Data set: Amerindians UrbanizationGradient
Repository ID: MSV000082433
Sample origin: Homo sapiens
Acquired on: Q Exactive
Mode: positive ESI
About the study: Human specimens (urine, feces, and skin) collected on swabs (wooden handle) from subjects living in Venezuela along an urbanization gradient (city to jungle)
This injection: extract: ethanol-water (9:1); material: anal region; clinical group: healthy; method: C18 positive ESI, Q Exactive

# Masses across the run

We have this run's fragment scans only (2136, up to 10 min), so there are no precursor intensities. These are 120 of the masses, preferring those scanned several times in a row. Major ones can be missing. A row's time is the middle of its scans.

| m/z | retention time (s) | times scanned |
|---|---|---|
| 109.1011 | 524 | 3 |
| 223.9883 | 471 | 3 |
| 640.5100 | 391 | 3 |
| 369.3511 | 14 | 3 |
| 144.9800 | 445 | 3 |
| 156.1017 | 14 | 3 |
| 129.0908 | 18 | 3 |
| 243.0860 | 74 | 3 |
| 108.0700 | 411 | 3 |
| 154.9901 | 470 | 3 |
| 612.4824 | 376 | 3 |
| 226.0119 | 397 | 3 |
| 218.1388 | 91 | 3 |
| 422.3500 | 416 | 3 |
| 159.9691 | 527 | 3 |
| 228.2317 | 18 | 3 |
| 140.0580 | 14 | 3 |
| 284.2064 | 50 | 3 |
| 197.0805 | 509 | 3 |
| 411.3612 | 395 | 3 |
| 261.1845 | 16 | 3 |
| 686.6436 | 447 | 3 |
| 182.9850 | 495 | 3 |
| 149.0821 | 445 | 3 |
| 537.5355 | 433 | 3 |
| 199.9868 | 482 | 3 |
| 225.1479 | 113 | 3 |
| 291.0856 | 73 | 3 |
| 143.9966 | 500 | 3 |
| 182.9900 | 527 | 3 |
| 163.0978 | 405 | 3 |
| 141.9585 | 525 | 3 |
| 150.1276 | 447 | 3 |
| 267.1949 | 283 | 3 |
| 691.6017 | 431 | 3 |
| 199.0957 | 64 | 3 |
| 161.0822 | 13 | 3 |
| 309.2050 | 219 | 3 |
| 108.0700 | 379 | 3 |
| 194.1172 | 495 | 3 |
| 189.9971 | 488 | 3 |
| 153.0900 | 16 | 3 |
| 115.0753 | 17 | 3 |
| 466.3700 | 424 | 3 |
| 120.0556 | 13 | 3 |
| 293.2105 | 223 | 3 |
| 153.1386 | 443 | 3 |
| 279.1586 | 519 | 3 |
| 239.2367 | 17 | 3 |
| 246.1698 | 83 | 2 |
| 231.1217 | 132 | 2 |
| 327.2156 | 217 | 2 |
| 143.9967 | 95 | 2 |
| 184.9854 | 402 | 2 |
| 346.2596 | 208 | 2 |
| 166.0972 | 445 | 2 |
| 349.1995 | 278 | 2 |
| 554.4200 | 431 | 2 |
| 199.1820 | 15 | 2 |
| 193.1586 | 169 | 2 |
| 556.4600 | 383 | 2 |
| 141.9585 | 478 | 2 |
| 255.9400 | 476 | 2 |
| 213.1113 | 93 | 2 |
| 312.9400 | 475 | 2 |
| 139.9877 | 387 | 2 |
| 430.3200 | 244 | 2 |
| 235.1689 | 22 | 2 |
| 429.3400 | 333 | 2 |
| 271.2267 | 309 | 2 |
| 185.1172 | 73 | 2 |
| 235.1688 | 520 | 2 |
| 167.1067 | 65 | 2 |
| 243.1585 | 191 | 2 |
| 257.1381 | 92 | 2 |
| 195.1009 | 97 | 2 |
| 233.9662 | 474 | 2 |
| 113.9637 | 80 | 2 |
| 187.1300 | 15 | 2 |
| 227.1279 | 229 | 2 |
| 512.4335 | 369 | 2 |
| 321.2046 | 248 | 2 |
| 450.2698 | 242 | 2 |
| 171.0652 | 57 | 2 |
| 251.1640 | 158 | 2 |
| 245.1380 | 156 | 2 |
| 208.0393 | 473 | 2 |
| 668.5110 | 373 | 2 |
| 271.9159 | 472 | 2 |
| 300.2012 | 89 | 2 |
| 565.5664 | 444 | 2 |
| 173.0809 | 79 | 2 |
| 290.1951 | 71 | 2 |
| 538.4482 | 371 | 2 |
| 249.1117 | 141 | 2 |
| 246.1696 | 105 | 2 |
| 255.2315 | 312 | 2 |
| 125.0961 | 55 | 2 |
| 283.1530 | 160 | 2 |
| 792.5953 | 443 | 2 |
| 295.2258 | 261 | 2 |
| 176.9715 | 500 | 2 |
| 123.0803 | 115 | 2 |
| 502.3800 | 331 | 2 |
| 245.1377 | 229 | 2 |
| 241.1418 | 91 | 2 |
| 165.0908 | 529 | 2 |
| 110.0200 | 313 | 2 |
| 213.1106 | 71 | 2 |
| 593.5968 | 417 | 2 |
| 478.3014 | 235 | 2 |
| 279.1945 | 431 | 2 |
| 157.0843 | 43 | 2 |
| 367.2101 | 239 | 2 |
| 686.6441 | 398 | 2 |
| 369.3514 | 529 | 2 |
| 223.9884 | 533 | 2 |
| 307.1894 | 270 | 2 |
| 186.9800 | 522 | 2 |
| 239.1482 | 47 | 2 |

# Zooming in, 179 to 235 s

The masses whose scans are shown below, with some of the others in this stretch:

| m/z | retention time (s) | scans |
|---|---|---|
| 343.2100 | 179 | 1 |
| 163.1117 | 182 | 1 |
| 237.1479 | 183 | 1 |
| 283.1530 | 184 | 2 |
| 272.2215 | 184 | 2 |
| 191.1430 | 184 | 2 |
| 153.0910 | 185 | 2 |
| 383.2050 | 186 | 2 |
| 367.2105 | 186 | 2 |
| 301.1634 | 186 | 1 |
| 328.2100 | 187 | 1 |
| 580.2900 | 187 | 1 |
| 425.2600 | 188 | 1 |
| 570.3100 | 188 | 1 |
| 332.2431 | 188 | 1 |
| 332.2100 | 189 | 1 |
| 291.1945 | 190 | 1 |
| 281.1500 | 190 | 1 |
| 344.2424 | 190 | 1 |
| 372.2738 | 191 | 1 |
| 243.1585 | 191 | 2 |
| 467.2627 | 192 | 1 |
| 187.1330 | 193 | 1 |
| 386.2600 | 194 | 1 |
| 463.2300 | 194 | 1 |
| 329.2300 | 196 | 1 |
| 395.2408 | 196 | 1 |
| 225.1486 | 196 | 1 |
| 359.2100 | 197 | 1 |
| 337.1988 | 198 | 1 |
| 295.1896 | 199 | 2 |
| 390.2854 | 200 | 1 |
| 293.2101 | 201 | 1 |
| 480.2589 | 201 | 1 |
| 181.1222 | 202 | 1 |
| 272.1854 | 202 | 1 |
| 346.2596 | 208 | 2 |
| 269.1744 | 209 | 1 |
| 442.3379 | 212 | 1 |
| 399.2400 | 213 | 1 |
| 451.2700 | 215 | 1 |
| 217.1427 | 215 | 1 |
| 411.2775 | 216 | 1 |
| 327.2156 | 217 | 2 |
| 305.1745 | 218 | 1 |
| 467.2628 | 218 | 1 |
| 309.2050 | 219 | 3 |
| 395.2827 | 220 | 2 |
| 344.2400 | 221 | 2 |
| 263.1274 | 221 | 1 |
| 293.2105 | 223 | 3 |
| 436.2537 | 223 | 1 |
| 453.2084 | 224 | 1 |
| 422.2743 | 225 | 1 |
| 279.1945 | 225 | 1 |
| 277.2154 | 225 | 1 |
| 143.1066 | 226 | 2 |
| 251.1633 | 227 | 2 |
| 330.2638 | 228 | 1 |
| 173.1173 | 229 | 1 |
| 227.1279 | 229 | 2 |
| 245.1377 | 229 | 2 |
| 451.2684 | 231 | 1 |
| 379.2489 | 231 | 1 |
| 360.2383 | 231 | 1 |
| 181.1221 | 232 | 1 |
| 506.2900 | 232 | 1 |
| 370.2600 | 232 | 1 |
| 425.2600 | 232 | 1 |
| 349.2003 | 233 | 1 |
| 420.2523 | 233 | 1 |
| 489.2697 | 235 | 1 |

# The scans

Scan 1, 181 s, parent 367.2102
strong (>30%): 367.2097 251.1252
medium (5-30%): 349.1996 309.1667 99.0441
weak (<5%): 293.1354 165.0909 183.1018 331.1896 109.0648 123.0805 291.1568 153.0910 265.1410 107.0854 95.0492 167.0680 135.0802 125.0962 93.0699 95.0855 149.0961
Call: Ion formula probably C18H32NaO6+. This ion alone may not settle the call. Estimated probability 0.72.
Annotated peaks: m/z 93.0699 C7H9+; m/z 95.0492 C6H7O+; m/z 95.0855 C7H11+; m/z 99.0441 C5H7O2+; m/z 107.0854 C8H11+; m/z 109.0648 C7H9O+; m/z 135.0802 C9H11O+; m/z 149.0961 C10H13O+; m/z 153.0910 C9H13O2+; m/z 165.0909 C10H13O2+; m/z 167.0680 C7H12NaO3+; m/z 183.1018 C10H15O3+ (loss of C8H17NaO3); m/z 251.1252 C12H20NaO4+ (loss of C6H12O2); m/z 265.1410 C13H22NaO4+ (loss of C5H10O2); m/z 291.1568 C15H24NaO4+ (loss of C3H8O2); m/z 293.1354 C14H22NaO5+ (loss of C4H10O); m/z 309.1667 C15H26NaO5+ (loss of C3H6O); m/z 349.1996 C18H30NaO5+ (loss of H2O); m/z 367.2097 precursor

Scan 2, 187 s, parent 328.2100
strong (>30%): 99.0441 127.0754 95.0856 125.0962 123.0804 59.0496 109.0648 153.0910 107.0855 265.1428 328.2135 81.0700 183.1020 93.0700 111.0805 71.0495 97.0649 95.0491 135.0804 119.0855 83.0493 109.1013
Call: Ion formula probably C17H30NO5+. This scan alone may not settle the call. Estimated probability 0.89.
Annotated peaks: m/z 59.0496 C3H7O+; m/z 71.0495 C4H7O+; m/z 81.0700 C6H9+; m/z 83.0493 C5H7O+; m/z 93.0700 C7H9+; m/z 95.0491 C6H7O+; m/z 95.0856 C7H11+; m/z 97.0649 C6H9O+; m/z 99.0441 C5H7O2+; m/z 107.0855 C8H11+; m/z 109.0648 C7H9O+; m/z 109.1013 C8H13+; m/z 111.0805 C7H11O+; m/z 119.0855 C9H11+; m/z 127.0754 C7H11O2+; m/z 135.0804 C9H11O+ (loss of C8H19NO4); m/z 153.0910 C9H13O2+ (loss of C8H17NO3); m/z 183.1020 C10H15O3+ (loss of C7H15NO2); m/z 265.1428 C15H21O4+; m/z 328.2135 precursor

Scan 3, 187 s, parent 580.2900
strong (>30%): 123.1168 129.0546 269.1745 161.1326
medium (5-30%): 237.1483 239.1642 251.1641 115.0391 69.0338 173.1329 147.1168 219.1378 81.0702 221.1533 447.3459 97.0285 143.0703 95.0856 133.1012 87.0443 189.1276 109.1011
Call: Candidate ion formulas, none certain: C33H42NO8+, score 0.50. Under C33H42NO8+: assigned product ions: 269.1745 C15H25O4+, 251.1641 C15H23O3+, 239.1642 C14H23O3+, 237.1483 C14H21O3+, 221.1533 C14H21O2+, 219.1378 C14H19O2+, 189.1276 C13H17O+, 173.1329 C13H17+, 161.1326 C12H17+, 147.1168 C11H15+, 143.0703 C7H11O3+, 129.0546 C6H9O3+, 123.1168 C9H15+, 115.0391 C5H7O3+, 109.1011 C8H13+, 97.0285 C5H5O2+, 95.0856 C7H11+, 87.0443 C4H7O2+, 81.0702 C6H9+, 69.0338 C4H5O+. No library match.

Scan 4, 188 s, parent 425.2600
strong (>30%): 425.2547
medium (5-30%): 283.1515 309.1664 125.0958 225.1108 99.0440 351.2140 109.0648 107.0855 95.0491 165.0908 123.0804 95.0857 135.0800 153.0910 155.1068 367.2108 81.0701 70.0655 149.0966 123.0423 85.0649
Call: By mass alone: 155.1068 C9H15O2+, 149.0966 C10H13O+, 109.0648 C7H9O+, 107.0855 C8H11+, 95.0857 C7H11+, 95.0491 C6H7O+, 85.0649 C5H9O+, 81.0701 C6H9+, 70.0655 C4H8N+. No formula scored well. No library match.

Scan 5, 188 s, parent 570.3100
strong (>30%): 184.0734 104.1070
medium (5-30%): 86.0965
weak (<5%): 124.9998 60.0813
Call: By mass alone: 104.1070 C5H14NO+, 86.0965 C5H12N+. No formula scored well. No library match.

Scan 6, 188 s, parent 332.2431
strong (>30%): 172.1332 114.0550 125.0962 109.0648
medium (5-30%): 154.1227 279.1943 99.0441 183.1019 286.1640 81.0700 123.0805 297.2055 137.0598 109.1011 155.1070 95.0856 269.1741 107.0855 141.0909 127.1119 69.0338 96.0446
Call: Ion formula probably C17H34NO5+. Estimated probability 0.78.
Annotated peaks: m/z 69.0338 C4H5O+; m/z 81.0700 C6H9+; m/z 95.0856 C7H11+; m/z 99.0441 C5H7O2+; m/z 107.0855 C8H11+; m/z 109.0648 C7H9O+; m/z 109.1011 C8H13+; m/z 127.1119 C8H15O+; m/z 137.0598 C8H9O2+; m/z 141.0909 C8H13O2+ (loss of C9H21NO3); m/z 154.1227 C9H16NO+ (loss of C8H18O4); m/z 155.1070 C9H15O2+ (loss of C8H19NO3); m/z 172.1332 C9H18NO2+ (loss of C8H16O3); m/z 269.1741 C15H25O4+; m/z 279.1943 C17H27O3+ (loss of 2 H2O + NH3); m/z 297.2055 C17H29O4+ (loss of H2O + NH3)

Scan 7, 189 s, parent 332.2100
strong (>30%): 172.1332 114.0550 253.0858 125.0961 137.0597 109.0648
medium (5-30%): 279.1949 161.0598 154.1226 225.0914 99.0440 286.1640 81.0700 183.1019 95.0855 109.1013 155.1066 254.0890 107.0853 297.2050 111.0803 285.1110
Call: By mass alone: 114.0550 C5H8NO2+, 109.1013 C8H13+, 109.0648 C7H9O+, 107.0853 C8H11+, 95.0855 C7H11+, 81.0700 C6H9+. No formula scored well. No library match.

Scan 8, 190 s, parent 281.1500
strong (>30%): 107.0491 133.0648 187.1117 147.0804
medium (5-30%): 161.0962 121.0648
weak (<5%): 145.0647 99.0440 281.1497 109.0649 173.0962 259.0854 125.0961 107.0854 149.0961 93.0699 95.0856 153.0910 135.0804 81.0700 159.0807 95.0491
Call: Candidate ion formulas, none certain: C14H21N2O4+, score 0.38. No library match.

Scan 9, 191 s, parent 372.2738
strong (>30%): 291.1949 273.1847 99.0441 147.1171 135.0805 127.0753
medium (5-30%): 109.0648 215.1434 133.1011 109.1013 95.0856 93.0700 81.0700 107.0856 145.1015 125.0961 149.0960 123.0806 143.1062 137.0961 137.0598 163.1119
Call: C20H38NO5+; most likely C20H34O5 as [M+NH4]+. No structure assigned. This scan alone may not settle the call. Estimated probability 0.78.
Annotated peaks: m/z 81.0700 C6H9+; m/z 93.0700 C7H9+; m/z 95.0856 C7H11+; m/z 99.0441 C5H7O2+; m/z 107.0856 C8H11+; m/z 109.0648 C7H9O+; m/z 109.1013 C8H13+; m/z 127.0753 C7H11O2+; m/z 135.0805 C9H11O+; m/z 137.0598 C8H9O2+; m/z 137.0961 C9H13O+; m/z 143.1062 C8H15O2+; m/z 145.1015 C11H13+; m/z 147.1171 C11H15+; m/z 149.0960 C10H13O+; m/z 163.1119 C11H15O+; m/z 273.1847 C18H25O2+; m/z 291.1949 C18H27O3+

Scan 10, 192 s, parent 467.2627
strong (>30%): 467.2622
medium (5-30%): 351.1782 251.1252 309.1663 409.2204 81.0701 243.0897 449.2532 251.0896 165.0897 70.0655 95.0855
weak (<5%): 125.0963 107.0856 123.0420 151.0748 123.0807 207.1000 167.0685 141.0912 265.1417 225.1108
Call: Losses from the precursor: H2O to 449.2532. By mass alone: 141.0912 C8H13O2+, 107.0856 C8H11+, 95.0855 C7H11+, 81.0701 C6H9+, 70.0655 C4H8N+. No formula scored well. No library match.

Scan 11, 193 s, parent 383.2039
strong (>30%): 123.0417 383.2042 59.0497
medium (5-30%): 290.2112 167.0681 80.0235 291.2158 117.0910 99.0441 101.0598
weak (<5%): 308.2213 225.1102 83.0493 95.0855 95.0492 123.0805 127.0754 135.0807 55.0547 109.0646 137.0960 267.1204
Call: C18H32NaO7+; most likely C18H32O7 as [M+Na]+. No structure assigned. This ion alone may not settle the call. Estimated probability 0.86.
Annotated peaks: m/z 59.0497 C3H7O+; m/z 99.0441 C5H7O2+; m/z 101.0598 C5H9O2+; m/z 117.0910 C6H13O2+; m/z 123.0417 C5H8NaO2+; m/z 167.0681 C7H12NaO3+; m/z 383.2042 precursor

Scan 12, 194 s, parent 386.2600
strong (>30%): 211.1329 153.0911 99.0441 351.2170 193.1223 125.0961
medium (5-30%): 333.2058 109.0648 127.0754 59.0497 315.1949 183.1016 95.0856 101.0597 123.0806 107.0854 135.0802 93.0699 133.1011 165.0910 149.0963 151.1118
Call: By mass alone: 151.1118 C10H15O+, 149.0963 C10H13O+, 127.0754 C7H11O2+, 109.0648 C7H9O+, 107.0854 C8H11+, 101.0597 C5H9O2+, 99.0441 C5H7O2+, 95.0856 C7H11+, 93.0699 C7H9+, 59.0497 C3H7O+. No formula scored well. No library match.

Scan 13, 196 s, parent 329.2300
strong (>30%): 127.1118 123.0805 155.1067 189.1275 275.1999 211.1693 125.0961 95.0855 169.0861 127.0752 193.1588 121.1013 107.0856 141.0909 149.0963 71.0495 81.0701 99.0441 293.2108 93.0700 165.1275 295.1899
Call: C18H33O5+; most likely C18H32O5 as [M+H]+. No structure assigned. Estimated probability 0.84.
Annotated peaks: m/z 71.0495 C4H7O+; m/z 81.0701 C6H9+; m/z 93.0700 C7H9+; m/z 95.0855 C7H11+; m/z 99.0441 C5H7O2+; m/z 107.0856 C8H11+; m/z 127.0752 C7H11O2+; m/z 127.1118 C8H15O+; m/z 141.0909 C8H13O2+ (loss of C10H20O3); m/z 149.0963 C10H13O+; m/z 155.1067 C9H15O2+ (loss of C9H18O3); m/z 165.1275 C11H17O+ (loss of C7H16O4); m/z 169.0861 C9H13O3+ (loss of C9H20O2); m/z 193.1588 C13H21O+ (loss of C5H12O4); m/z 211.1693 C13H23O2+ (loss of C5H10O3); m/z 275.1999 C18H27O2+ (loss of 3 H2O); m/z 293.2108 C18H29O3+ (loss of 2 H2O); m/z 295.1899 C17H27O4+

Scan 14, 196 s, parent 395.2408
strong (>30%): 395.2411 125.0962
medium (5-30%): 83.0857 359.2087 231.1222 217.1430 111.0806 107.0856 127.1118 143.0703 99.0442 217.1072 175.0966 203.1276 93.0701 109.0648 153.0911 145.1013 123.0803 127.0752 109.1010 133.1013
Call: Ion formula probably C22H35O6+. This scan alone may not settle the call. Estimated probability 0.72.
Annotated peaks: m/z 83.0857 C6H11+; m/z 93.0701 C7H9+; m/z 99.0442 C5H7O2+; m/z 107.0856 C8H11+; m/z 109.0648 C7H9O+; m/z 109.1010 C8H13+; m/z 111.0806 C7H11O+; m/z 127.0752 C7H11O2+; m/z 127.1118 C8H15O+; m/z 143.0703 C7H11O3+; m/z 145.1013 C11H13+; m/z 153.0911 C9H13O2+; m/z 175.0966 C8H15O4+; m/z 203.1276 C10H19O4+ (loss of C12H16O2); m/z 217.1072 C10H17O5+ (loss of C12H18O); m/z 217.1430 C11H21O4+ (loss of C11H14O2); m/z 231.1222 C11H19O5+ (loss of C11H16O); m/z 395.2411 precursor

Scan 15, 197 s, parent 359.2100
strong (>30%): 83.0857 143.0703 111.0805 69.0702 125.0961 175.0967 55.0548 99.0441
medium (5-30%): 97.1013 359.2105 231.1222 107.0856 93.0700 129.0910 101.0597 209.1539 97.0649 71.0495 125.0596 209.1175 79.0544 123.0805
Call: By mass alone: 143.0703 C7H11O3+, 129.0910 C7H13O2+, 111.0805 C7H11O+, 107.0856 C8H11+, 101.0597 C5H9O2+, 99.0441 C5H7O2+, 97.1013 C7H13+, 97.0649 C6H9O+, 93.0700 C7H9+, 83.0857 C6H11+, 79.0544 C6H7+, 71.0495 C4H7O+, 69.0702 C5H9+, 55.0548 C4H7+. No formula scored well. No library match.

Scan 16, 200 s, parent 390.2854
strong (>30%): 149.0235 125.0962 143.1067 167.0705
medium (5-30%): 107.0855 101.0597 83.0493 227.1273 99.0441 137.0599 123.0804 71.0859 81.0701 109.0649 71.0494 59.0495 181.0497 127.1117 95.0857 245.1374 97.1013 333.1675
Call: Composition C20H40NO6+; not identified further. Estimated probability 0.93.
Annotated peaks: m/z 59.0495 C3H7O+; m/z 71.0494 C4H7O+; m/z 71.0859 C5H11+; m/z 81.0701 C6H9+; m/z 83.0493 C5H7O+; m/z 95.0857 C7H11+; m/z 97.1013 C7H13+; m/z 99.0441 C5H7O2+; m/z 101.0597 C5H9O2+; m/z 107.0855 C8H11+; m/z 109.0649 C7H9O+; m/z 127.1117 C8H15O+; m/z 137.0599 C8H9O2+; m/z 143.1067 C8H15O2+; m/z 149.0235 C8H5O3+; m/z 167.0705 C9H11O3+; m/z 181.0497 C9H9O4+; m/z 245.1374 C12H21O5+ (loss of C8H19NO)

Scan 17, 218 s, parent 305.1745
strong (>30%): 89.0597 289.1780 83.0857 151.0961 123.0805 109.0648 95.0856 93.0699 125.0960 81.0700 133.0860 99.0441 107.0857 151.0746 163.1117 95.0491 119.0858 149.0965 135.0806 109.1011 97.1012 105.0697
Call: Composition C18H25O4+; not identified further. This ion alone may not settle the call. Estimated probability 0.94.
Annotated peaks: m/z 81.0700 C6H9+; m/z 83.0857 C6H11+; m/z 93.0699 C7H9+; m/z 95.0491 C6H7O+; m/z 95.0856 C7H11+; m/z 97.1012 C7H13+; m/z 99.0441 C5H7O2+; m/z 105.0697 C8H9+; m/z 107.0857 C8H11+ (loss of C10H14O4); m/z 109.0648 C7H9O+ (loss of C11H16O3); m/z 109.1011 C8H13+ (loss of C10H12O4); m/z 119.0858 C9H11+ (loss of C9H14O4); m/z 135.0806 C9H11O+ (loss of C9H14O3); m/z 149.0965 C10H13O+ (loss of C8H12O3); m/z 151.0746 C9H11O2+ (loss of C9H14O2); m/z 151.0961 C6H15O4+ (loss of C12H10); m/z 163.1117 C11H15O+ (loss of C7H10O3)

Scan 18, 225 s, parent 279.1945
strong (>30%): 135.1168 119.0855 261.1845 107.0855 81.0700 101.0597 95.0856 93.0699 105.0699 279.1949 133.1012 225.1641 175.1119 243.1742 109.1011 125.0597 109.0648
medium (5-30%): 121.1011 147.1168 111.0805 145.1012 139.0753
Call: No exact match. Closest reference: FA 18:2;O3 ([M+H-2H2O]+ 293.2111), shifted by -14.0157 (-CH2). That gives C17H27O3+. The scaffold is a hypothesis.
Annotated peaks: m/z 81.0700 C6H9+ (loss of C11H18O3); m/z 93.0699 C7H9+ (loss of C10H18O3); m/z 95.0856 C7H11+ (loss of C10H16O3); m/z 105.0699 C8H9+ (loss of C9H18O3); m/z 107.0855 C8H11+ (loss of C9H16O3); m/z 109.0648 C7H9O+ (loss of C10H18O2); m/z 109.1011 C8H13+ (loss of C9H14O3); m/z 111.0805 C7H11O+ (loss of C10H16O2); m/z 119.0855 C9H11+ (loss of C8H16O3); m/z 135.1168 C10H15+ (loss of C7H12O3); m/z 145.1012 C11H13+ (loss of C6H14O3); m/z 147.1168 C11H15+ (loss of C6H12O3); m/z 225.1641 C17H21+ (loss of 3 H2O); m/z 243.1742 C17H23O+ (loss of 2 H2O); m/z 261.1845 C17H25O2+ (loss of H2O); m/z 279.1949 precursor

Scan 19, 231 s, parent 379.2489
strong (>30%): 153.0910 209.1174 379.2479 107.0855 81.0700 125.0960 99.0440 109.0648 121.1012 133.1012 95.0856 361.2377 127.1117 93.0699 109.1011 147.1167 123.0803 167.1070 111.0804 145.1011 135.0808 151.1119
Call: C22H35O5+; most likely C22H34O5 as [M+H]+. No structure assigned. Estimated probability 0.75.
Annotated peaks: m/z 81.0700 C6H9+; m/z 93.0699 C7H9+; m/z 95.0856 C7H11+; m/z 99.0440 C5H7O2+; m/z 107.0855 C8H11+; m/z 109.0648 C7H9O+; m/z 109.1011 C8H13+; m/z 111.0804 C7H11O+; m/z 127.1117 C8H15O+; m/z 135.0808 C9H11O+; m/z 145.1011 C11H13+; m/z 147.1167 C11H15+; m/z 151.1119 C10H15O+; m/z 153.0910 C9H13O2+; m/z 167.1070 C10H15O2+; m/z 209.1174 C12H17O3+ (loss of C10H18O2); m/z 361.2377 C22H33O4+ (loss of H2O); m/z 379.2479 precursor

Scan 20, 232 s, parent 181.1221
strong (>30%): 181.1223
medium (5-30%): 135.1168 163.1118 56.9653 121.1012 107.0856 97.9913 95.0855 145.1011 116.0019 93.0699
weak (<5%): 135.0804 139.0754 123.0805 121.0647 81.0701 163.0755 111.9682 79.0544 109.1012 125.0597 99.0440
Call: [M+H]+ of C11H16O2, probably Dihydroactinidiolide, CC1(C)CCCC2(C)OC(=O)C=C12. Estimated probability 0.80.
Annotated peaks: m/z 79.0544 C6H7+ (loss of C5H10O2); m/z 81.0701 C6H9+ (loss of C5H8O2); m/z 93.0699 C7H9+ (loss of C4H8O2); m/z 95.0855 C7H11+ (loss of C4H6O2); m/z 99.0440 C5H7O2+ (loss of C6H10); m/z 107.0856 C8H11+ (loss of C3H6O2); m/z 109.1012 C8H13+ (loss of C3H4O2); m/z 121.0647 C8H9O+ (loss of C3H8O); m/z 125.0597 C7H9O2+ (loss of C4H8); m/z 135.0804 C9H11O+ (loss of C2H6O); m/z 135.1168 C10H15+ (loss of CH2O2); m/z 139.0754 C8H11O2+ (loss of C3H6); m/z 145.1011 C11H13+ (loss of 2 H2O); m/z 163.1118 C11H15O+ (loss of H2O); m/z 181.1223 precursor
Structure candidates for C11H16O2 [M+H]+, most likely first: 80% Dihydroactinidiolide, CC1(C)CCCC2(C)OC(=O)C=C12; 20% other

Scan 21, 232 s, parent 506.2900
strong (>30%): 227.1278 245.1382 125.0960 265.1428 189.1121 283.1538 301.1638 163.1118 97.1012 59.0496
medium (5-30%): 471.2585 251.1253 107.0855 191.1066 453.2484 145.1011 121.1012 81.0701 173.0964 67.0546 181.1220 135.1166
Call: By mass alone: 163.1118 C11H15O+, 145.1011 C11H13+, 135.1166 C10H15+, 107.0855 C8H11+, 97.1012 C7H13+, 81.0701 C6H9+, 67.0546 C5H7+, 59.0496 C3H7O+. No formula scored well. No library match.

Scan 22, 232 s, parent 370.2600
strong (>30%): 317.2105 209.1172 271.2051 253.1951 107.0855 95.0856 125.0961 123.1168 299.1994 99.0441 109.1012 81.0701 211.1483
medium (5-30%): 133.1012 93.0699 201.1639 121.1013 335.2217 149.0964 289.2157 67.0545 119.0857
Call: Ion formula probably C20H36NO5+. Estimated probability 0.59.
Annotated peaks: m/z 67.0545 C5H7+; m/z 81.0701 C6H9+; m/z 93.0699 C7H9+; m/z 95.0856 C7H11+; m/z 99.0441 C5H7O2+; m/z 107.0855 C8H11+; m/z 109.1012 C8H13+; m/z 119.0857 C9H11+; m/z 123.1168 C9H15+; m/z 149.0964 C10H13O+; m/z 201.1639 C15H21+; m/z 209.1172 C12H17O3+ (loss of C8H19NO2); m/z 253.1951 C19H25+; m/z 271.2051 C19H27O+; m/z 289.2157 C19H29O2+; m/z 299.1994 C20H27O2+; m/z 317.2105 C20H29O3+ (loss of 2 H2O + NH3); m/z 335.2217 C20H31O4+ (loss of H2O + NH3)

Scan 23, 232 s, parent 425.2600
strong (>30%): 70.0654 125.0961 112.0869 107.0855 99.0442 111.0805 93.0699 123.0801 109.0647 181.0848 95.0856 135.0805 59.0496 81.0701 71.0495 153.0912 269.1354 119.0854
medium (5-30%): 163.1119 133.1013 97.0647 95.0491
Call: By mass alone: 163.1119 C11H15O+, 135.0805 C9H11O+, 119.0854 C9H11+, 112.0869 C5H10N3+, 111.0805 C7H11O+, 107.0855 C8H11+, 99.0442 C5H7O2+, 95.0856 C7H11+, 93.0699 C7H9+, 81.0701 C6H9+, 71.0495 C4H7O+, 70.0654 C4H8N+, 59.0496 C3H7O+. No formula scored well. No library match.

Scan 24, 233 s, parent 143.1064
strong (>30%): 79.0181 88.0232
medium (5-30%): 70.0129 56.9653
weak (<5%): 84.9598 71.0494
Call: Composition C8H15O2+; not identified further. This ion alone may not settle the call. Much of the strong signal is not assigned to this ion.

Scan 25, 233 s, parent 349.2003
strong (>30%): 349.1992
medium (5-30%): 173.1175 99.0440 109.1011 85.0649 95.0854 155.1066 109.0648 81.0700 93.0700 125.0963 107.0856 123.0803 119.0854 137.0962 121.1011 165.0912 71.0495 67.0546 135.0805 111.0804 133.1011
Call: Composition C20H29O5+; not identified further. This scan alone may not settle the call. Estimated probability 0.97.
Annotated peaks: m/z 67.0546 C5H7+; m/z 71.0495 C4H7O+; m/z 81.0700 C6H9+; m/z 85.0649 C5H9O+; m/z 93.0700 C7H9+; m/z 95.0854 C7H11+; m/z 99.0440 C5H7O2+; m/z 107.0856 C8H11+; m/z 109.0648 C7H9O+; m/z 109.1011 C8H13+; m/z 111.0804 C7H11O+; m/z 119.0854 C9H11+; m/z 135.0805 C9H11O+; m/z 137.0962 C9H13O+; m/z 155.1066 C9H15O2+ (loss of C11H14O3); m/z 165.0912 C10H13O2+ (loss of C10H16O3); m/z 173.1175 C9H17O3+ (loss of C11H12O2); m/z 349.1992 precursor

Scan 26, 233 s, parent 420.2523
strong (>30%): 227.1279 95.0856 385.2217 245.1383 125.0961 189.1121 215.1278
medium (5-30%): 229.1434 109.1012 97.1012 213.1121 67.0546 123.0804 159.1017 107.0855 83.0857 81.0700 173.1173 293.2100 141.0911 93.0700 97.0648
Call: By mass alone: 159.1017 C8H15O3+, 141.0911 C8H13O2+, 109.1012 C8H13+, 107.0855 C8H11+, 97.1012 C7H13+, 95.0856 C7H11+, 93.0700 C7H9+, 83.0857 C6H11+, 81.0700 C6H9+, 67.0546 C5H7+. No formula scored well. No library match.

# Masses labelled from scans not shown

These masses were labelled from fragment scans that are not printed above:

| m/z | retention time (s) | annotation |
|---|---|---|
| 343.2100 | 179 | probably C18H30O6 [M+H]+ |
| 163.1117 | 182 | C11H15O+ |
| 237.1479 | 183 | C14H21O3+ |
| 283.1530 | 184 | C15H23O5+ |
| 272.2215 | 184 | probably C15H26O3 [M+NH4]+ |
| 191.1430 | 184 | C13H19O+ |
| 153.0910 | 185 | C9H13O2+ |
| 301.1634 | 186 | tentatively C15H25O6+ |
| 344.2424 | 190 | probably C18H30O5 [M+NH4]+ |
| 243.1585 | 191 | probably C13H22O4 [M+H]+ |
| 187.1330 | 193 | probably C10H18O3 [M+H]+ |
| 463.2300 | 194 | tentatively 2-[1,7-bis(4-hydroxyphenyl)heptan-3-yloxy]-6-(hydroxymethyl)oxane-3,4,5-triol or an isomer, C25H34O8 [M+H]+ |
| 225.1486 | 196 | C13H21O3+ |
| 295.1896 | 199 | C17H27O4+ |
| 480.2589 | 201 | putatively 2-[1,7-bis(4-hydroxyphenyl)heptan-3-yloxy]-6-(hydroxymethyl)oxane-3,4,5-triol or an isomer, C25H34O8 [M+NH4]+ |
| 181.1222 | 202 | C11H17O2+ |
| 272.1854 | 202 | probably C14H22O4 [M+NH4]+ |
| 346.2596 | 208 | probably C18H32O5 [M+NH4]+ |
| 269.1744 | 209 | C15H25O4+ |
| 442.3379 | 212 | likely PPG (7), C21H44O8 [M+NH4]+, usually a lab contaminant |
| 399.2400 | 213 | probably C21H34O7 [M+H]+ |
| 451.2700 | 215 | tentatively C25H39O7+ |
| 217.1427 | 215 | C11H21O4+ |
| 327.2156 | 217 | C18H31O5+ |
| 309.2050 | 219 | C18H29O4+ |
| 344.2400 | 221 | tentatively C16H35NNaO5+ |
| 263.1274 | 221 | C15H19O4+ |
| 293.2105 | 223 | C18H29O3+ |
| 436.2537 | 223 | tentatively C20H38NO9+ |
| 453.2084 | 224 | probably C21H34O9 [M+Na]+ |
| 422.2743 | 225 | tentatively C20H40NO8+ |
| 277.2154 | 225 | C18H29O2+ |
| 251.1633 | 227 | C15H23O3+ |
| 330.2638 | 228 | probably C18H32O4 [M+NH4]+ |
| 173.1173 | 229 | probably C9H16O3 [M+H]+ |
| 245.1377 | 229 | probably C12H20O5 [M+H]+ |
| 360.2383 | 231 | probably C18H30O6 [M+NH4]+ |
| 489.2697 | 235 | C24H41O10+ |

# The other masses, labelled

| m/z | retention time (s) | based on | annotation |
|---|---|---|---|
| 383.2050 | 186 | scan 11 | probably C18H32O7 [M+Na]+ |
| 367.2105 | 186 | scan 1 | tentatively C18H32NaO6+ |
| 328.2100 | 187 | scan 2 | tentatively C17H30NO5+ |
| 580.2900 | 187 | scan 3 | unlabelled |
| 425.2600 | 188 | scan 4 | unlabelled |
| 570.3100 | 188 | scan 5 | unlabelled |
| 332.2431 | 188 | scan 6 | tentatively C17H34NO5+ |
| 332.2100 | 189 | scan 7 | unlabelled |
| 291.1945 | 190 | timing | probably [M+H-2H2O]+ of the molecule that gives 344.2424 (C18H30O5) |
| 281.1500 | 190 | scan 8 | unlabelled |
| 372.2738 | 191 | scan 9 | probably C20H34O5 [M+NH4]+ |
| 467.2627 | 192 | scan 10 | unlabelled |
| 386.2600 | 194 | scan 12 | unlabelled |
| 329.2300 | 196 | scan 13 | probably C18H32O5 [M+H]+ |
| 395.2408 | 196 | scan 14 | tentatively C22H35O6+ |
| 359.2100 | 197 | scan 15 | unlabelled |
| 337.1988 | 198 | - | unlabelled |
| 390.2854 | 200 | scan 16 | C20H40NO6+ |
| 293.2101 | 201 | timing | probably [M+H-2H2O]+ of the molecule that gives 329.2300 (C18H32O5) |
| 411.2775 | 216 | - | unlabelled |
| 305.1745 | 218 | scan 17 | probably C18H25O4+ |
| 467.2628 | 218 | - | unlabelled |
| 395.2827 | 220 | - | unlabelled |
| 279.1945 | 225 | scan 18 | C17H27O3+ |
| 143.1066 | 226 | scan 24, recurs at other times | probably C8H15O2+ (the spectrum may be mixed) (perhaps background, or a peak's tail) |
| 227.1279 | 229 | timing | probably [M+H-H2O]+ of the molecule that gives 245.1377 (C12H20O5) |
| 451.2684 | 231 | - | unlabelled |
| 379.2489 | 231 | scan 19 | probably C22H34O5 [M+H]+ |
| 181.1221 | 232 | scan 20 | likely Dihydroactinidiolide, C11H16O2 [M+H]+ |
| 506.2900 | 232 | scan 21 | unlabelled |
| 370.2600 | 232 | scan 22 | tentatively C20H36NO5+ |
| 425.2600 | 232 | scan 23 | unlabelled |
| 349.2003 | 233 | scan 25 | probably C20H29O5+ |
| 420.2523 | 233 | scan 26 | unlabelled |

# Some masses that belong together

- At 190 s, 2 masses probably come from one molecule, C18H30O5: 344.2424 [M+NH4]+ and 291.1945 [M+H-2H2O]+.
- At 196 s, 2 masses probably come from one molecule, C18H32O5: 329.2300 [M+H]+ and 293.2101 [M+H-2H2O]+.
- At 229 s, 2 masses probably come from one molecule, C12H20O5: 245.1377 [M+H]+ and 227.1279 [M+H-H2O]+.